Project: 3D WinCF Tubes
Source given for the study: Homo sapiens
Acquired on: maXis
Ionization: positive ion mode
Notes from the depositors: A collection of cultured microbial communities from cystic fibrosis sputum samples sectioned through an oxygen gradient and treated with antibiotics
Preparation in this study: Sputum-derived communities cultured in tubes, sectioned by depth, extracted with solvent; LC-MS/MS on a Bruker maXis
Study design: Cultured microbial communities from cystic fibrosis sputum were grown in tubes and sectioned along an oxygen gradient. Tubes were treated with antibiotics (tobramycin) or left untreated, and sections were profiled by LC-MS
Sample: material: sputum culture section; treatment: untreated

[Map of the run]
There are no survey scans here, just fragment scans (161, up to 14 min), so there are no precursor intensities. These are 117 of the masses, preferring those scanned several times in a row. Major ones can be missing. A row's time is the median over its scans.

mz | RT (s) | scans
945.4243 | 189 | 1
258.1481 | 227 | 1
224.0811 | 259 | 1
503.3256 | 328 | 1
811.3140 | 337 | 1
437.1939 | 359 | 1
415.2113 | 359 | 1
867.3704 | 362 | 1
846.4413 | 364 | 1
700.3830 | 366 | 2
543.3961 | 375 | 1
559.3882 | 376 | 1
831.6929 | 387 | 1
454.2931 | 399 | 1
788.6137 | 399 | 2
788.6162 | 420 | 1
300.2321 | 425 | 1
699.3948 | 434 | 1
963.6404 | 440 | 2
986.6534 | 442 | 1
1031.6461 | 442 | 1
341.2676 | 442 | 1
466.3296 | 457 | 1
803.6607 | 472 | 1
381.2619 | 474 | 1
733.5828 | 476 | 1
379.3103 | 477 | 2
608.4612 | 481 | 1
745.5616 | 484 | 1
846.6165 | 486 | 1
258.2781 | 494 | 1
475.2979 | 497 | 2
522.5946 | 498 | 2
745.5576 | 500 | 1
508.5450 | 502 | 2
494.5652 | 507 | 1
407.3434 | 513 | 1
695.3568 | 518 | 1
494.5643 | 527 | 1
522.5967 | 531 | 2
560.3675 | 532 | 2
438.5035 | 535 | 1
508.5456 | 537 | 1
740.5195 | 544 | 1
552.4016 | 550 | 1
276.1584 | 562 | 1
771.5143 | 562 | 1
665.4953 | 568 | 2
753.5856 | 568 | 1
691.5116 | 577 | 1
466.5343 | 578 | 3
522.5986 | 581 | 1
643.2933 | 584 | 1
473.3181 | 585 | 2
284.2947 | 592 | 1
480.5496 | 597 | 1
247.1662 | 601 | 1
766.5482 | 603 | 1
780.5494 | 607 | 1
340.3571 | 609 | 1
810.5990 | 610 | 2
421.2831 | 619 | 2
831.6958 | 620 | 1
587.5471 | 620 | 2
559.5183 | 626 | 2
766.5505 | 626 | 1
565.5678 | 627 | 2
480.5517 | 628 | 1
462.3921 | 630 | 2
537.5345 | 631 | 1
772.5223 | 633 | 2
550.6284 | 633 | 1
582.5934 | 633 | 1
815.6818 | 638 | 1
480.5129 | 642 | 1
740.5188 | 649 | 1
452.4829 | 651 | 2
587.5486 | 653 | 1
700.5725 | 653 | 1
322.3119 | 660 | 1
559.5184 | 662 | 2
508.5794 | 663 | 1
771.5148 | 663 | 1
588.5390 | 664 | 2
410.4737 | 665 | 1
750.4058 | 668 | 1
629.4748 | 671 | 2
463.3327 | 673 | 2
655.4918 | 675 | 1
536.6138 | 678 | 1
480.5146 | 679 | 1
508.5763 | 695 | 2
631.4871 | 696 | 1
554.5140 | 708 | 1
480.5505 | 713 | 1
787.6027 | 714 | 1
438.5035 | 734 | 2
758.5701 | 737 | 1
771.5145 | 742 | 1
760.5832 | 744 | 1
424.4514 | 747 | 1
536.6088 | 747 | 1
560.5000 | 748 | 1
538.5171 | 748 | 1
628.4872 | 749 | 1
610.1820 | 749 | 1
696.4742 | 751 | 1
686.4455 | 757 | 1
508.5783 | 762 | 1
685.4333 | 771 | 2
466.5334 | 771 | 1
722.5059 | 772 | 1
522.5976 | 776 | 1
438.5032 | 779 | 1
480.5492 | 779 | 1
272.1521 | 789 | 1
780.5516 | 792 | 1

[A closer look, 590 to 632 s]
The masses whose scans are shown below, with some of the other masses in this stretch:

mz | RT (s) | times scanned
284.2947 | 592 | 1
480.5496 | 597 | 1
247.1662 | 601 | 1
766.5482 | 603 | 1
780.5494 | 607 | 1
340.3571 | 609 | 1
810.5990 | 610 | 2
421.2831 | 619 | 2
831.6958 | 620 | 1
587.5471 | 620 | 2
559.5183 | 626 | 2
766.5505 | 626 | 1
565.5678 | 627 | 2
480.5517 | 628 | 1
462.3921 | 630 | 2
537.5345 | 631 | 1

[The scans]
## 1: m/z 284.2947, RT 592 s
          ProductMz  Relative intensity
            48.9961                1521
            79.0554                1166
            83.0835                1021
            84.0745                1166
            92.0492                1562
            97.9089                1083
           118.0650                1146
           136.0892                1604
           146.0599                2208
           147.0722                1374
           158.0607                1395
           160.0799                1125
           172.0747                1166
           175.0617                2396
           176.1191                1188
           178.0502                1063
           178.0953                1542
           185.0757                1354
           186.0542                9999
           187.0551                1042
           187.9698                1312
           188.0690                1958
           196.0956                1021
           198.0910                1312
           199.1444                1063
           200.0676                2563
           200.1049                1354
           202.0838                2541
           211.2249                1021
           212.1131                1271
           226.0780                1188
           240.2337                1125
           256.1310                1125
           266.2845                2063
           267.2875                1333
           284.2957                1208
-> Ion formula probably C18H38NO+. Much of the strong signal is not assigned to this ion.

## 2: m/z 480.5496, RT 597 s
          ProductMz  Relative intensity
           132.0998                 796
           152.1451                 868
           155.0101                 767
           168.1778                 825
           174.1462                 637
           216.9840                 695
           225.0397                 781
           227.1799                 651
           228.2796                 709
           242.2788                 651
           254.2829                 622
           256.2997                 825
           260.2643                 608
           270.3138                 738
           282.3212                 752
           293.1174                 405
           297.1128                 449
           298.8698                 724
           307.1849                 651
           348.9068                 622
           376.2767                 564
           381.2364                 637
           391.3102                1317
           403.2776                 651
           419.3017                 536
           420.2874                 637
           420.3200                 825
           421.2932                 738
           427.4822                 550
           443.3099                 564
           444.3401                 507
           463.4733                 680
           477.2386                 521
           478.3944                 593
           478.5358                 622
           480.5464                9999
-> Ion formula probably C33H70N+.

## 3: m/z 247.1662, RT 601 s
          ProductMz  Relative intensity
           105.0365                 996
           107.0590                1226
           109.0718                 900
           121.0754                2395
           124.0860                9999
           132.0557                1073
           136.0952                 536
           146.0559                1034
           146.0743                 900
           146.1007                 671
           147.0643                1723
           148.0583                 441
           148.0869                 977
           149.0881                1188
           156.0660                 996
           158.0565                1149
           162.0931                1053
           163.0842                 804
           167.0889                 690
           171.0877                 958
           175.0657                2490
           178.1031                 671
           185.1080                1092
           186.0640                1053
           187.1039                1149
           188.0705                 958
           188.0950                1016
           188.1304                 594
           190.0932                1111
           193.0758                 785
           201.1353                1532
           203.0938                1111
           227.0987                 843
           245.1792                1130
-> Ion formula probably C12H19N6+. The call may need more than this one scan.

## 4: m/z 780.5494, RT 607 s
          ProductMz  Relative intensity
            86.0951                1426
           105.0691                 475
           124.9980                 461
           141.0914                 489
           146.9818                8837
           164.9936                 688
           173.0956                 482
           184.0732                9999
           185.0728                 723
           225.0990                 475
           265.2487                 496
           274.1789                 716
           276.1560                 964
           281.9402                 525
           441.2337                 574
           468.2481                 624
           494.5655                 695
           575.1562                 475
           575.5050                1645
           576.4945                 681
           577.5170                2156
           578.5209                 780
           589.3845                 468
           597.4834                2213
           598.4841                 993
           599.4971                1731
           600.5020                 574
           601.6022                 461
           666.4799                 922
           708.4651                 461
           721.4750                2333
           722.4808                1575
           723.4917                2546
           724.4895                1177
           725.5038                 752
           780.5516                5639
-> Ion formula probably C42H80NNaO8P+. Confidence 0.62.
Annotated peaks: 780.5516 = precursor | 724.4895 = C38H72NNaO8P+ | 723.4917 = C39H73NaO8P+ | 721.4750 = C39H71NaO8P+ | 494.5655 = C34H72N+ | 468.2481 = C22H40NNaO6P+ | 441.2337 = C21H39NaO6P+ | 265.2487 = C16H34NaO+ | 173.0956 = C12H13O+ | 146.9818 = C2H5NaO4P+ | 141.0914 = C8H13O2+ | 105.0691 = C8H9+ | 86.0951 = C5H12N+

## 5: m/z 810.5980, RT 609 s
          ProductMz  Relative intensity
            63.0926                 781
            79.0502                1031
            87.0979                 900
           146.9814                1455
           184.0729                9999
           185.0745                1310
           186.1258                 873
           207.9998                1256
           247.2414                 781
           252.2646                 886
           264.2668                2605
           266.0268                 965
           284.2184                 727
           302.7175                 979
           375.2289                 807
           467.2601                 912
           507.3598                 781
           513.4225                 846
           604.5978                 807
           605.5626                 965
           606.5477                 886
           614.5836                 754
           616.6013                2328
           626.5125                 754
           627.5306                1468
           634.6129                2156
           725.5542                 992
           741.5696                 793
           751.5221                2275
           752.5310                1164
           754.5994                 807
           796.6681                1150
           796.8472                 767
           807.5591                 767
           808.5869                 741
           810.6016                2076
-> Probably PC 38:4, C46H84NO8P, as [M+H]+. Confidence 0.75.
Annotated peaks: 810.6016 = precursor | 751.5221 = C43H76O8P+ | 634.6129 = C41H80NO3+ | 627.5306 = C41H71O4+ | 616.6013 = C41H78NO2+ | 614.5836 = C41H76NO2+ | 507.3598 = C30H52O4P+ | 264.2668 = C18H34N+ | 247.2414 = C18H31+ | 207.9998 = C5H7NO6P+ | 186.1258 = C13H16N+

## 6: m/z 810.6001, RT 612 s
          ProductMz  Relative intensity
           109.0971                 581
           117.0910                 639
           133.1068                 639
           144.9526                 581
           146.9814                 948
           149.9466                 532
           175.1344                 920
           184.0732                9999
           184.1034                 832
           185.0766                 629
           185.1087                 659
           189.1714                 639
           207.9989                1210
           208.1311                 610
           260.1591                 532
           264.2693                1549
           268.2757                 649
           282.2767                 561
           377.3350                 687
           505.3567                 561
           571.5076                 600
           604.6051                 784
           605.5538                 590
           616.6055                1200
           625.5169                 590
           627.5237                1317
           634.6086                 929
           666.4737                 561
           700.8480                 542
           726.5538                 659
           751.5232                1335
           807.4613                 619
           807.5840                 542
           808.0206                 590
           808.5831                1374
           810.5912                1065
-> Probably PC 38:4, C46H84NO8P, as [M+H]+. Confidence 0.82.
Annotated peaks: 810.5912 = precursor | 751.5232 = C43H76O8P+ | 726.5538 = C45H77NO4P+ | 634.6086 = C41H80NO3+ | 571.5076 = C38H67O3+ | 282.2767 = C18H36NO+ | 264.2693 = C18H34N+ | 208.1311 = C12H18NO2+ | 207.9989 = C5H7NO6P+ | 117.0910 = C6H13O2+

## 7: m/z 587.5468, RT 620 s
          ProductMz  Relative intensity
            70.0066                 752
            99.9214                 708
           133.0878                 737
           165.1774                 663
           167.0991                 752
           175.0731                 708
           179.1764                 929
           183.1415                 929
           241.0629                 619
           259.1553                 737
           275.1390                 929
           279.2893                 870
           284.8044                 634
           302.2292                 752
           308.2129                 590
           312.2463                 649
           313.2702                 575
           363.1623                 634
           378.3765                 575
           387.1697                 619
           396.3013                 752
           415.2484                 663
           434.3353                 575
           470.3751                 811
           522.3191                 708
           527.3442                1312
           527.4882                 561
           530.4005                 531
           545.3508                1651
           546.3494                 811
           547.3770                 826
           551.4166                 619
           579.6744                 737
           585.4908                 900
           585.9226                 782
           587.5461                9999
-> Ion formula C36H72N2NaO2+; adduct and structure open. This ion alone may not settle the call.

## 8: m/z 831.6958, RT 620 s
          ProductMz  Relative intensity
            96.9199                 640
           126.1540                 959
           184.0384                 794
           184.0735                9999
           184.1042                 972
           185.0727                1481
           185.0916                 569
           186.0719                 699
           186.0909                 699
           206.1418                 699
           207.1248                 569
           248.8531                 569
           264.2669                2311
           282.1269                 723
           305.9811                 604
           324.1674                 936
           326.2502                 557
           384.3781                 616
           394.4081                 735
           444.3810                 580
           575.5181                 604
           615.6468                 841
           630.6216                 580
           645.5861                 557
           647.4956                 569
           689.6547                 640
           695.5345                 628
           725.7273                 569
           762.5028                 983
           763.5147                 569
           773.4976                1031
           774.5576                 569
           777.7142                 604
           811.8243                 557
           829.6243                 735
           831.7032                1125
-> Tentatively the lipid SM 42:0;O4 (C47H97N2O8P, [M+H-H2O]+). Confidence 0.58.
Annotated peaks: 647.4956 = C36H72O7P+ | 615.6468 = C43H83O+ | 444.3810 = C29H50NO2+ | 264.2669 = C18H34N+ | 186.0909 = C12H12NO+ | 184.0384 = C11H6NO2+

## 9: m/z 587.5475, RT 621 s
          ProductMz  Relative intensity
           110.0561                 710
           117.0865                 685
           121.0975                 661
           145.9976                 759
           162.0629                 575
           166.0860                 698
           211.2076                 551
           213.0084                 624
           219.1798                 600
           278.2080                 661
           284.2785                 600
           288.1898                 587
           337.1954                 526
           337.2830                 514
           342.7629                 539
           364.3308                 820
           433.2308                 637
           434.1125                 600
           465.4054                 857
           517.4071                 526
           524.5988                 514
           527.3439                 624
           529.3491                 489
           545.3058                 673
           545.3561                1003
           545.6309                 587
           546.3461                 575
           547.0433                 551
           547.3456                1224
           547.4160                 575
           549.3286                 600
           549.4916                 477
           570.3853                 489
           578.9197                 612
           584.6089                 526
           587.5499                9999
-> Ion formula C36H72N2NaO2+; adduct and structure open. This ion alone may not settle the call.

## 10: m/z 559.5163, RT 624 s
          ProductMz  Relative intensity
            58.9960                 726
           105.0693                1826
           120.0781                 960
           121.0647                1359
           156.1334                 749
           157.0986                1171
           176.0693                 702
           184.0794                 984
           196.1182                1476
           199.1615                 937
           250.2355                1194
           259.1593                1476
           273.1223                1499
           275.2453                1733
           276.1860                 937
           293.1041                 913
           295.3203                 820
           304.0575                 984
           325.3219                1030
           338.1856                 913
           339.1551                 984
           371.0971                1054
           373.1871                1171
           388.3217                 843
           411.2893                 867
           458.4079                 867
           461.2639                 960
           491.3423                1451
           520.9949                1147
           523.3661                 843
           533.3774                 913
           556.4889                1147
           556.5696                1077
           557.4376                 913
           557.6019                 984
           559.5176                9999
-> Ion formula probably C34H68N2NaO2+. This ion alone may not settle the call.

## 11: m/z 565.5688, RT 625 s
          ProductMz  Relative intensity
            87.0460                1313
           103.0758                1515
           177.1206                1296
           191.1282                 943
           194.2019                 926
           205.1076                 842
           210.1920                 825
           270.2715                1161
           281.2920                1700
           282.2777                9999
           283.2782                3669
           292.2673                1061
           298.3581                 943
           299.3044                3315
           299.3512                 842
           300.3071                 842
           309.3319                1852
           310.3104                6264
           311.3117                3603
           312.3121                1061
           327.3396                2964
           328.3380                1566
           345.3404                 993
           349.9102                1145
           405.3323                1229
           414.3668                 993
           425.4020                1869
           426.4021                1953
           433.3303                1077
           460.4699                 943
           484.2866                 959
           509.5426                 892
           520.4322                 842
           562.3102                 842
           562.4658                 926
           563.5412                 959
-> Ion formula C36H73N2O2+; adduct and structure open. A better scan would help confirm this.

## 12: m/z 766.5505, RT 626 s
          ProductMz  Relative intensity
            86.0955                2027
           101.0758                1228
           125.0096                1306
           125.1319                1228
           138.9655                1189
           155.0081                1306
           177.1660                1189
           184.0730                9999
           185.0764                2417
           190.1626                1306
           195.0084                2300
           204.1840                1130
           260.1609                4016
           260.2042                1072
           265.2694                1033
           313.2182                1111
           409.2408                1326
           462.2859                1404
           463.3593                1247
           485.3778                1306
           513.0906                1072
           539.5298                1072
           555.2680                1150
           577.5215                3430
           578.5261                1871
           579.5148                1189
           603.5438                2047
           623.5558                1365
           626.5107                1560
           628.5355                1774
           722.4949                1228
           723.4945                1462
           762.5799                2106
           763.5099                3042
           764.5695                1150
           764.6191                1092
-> Low-mass fragments fit 125.1319 C9H17+, 86.0955 C5H12N+. No formula scored well. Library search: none.

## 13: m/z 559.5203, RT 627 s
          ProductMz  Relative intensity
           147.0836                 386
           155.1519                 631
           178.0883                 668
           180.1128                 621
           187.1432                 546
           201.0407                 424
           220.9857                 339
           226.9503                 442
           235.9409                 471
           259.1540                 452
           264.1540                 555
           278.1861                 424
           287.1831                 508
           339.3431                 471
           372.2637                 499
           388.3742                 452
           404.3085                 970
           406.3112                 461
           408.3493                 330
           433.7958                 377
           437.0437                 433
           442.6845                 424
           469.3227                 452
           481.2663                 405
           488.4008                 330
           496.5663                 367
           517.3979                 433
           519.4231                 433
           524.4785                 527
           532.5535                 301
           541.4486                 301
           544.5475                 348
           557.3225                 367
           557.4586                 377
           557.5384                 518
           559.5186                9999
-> Ion formula probably C34H68N2NaO2+. This ion alone may not settle the call.

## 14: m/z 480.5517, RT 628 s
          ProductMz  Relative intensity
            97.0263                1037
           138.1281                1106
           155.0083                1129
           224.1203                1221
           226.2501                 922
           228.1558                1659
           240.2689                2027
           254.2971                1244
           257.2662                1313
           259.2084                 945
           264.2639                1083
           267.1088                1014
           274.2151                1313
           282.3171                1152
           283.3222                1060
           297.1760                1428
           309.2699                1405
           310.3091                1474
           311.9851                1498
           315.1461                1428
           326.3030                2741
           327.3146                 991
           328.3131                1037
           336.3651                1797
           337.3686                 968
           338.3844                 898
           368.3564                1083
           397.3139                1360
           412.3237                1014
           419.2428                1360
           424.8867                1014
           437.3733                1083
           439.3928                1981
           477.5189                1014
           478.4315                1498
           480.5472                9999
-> Ion formula probably C33H70N+. A better scan would help confirm this. Much of the strong signal is not assigned to this ion.

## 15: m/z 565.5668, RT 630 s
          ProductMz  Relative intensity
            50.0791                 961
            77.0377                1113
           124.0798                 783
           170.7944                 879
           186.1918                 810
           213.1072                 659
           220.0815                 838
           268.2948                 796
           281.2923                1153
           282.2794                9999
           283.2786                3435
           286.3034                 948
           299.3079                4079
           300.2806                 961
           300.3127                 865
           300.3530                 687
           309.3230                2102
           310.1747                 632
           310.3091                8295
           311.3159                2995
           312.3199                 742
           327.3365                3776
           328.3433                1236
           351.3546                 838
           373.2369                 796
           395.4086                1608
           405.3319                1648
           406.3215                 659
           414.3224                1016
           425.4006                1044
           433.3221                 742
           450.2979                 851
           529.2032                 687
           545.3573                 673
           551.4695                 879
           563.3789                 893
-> [M+H]+ of C36H72N2O2; a weak lead is N-[2-(hexadecanoylamino)ethyl]octadecanamide, CCCCCCCCCCCCCCCCCC(=O)NCCNC(=O)CCCCCCCCCCCCCCC or something close to it. Confidence 0.67.
Annotated peaks: 327.3365 = C20H43N2O+ | 310.3091 = C20H40NO+ | 309.3230 = C20H41N2+ | 282.2794 = C18H36NO+ | 281.2923 = C18H37N2+ | 77.0377 = C6H5+

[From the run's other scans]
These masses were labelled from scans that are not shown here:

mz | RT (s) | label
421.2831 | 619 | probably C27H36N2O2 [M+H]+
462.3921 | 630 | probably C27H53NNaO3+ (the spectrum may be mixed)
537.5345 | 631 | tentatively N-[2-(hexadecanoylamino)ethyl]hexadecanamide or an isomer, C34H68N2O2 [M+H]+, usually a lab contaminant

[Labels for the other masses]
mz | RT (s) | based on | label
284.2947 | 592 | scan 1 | tentatively C18H38NO+ (the spectrum may be mixed)
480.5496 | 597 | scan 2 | tentatively C33H70N+
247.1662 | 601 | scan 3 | tentatively C12H19N6+
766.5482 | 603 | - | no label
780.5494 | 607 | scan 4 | tentatively C42H80NNaO8P+
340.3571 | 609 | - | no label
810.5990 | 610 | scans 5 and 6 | likely PC 38:4, C46H84NO8P [M+H]+
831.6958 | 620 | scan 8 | tentatively SM 42:0;O4, C47H97N2O8P [M+H-H2O]+
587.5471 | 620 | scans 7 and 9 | probably C36H72N2NaO2+
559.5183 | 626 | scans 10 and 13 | tentatively C34H68N2NaO2+
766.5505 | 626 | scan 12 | no label
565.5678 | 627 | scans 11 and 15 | tentatively N-[2-(hexadecanoylamino)ethyl]octadecanamide or an isomer, C36H72N2O2 [M+H]+, usually a lab contaminant
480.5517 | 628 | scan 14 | tentatively C33H70N+ (the spectrum may be mixed)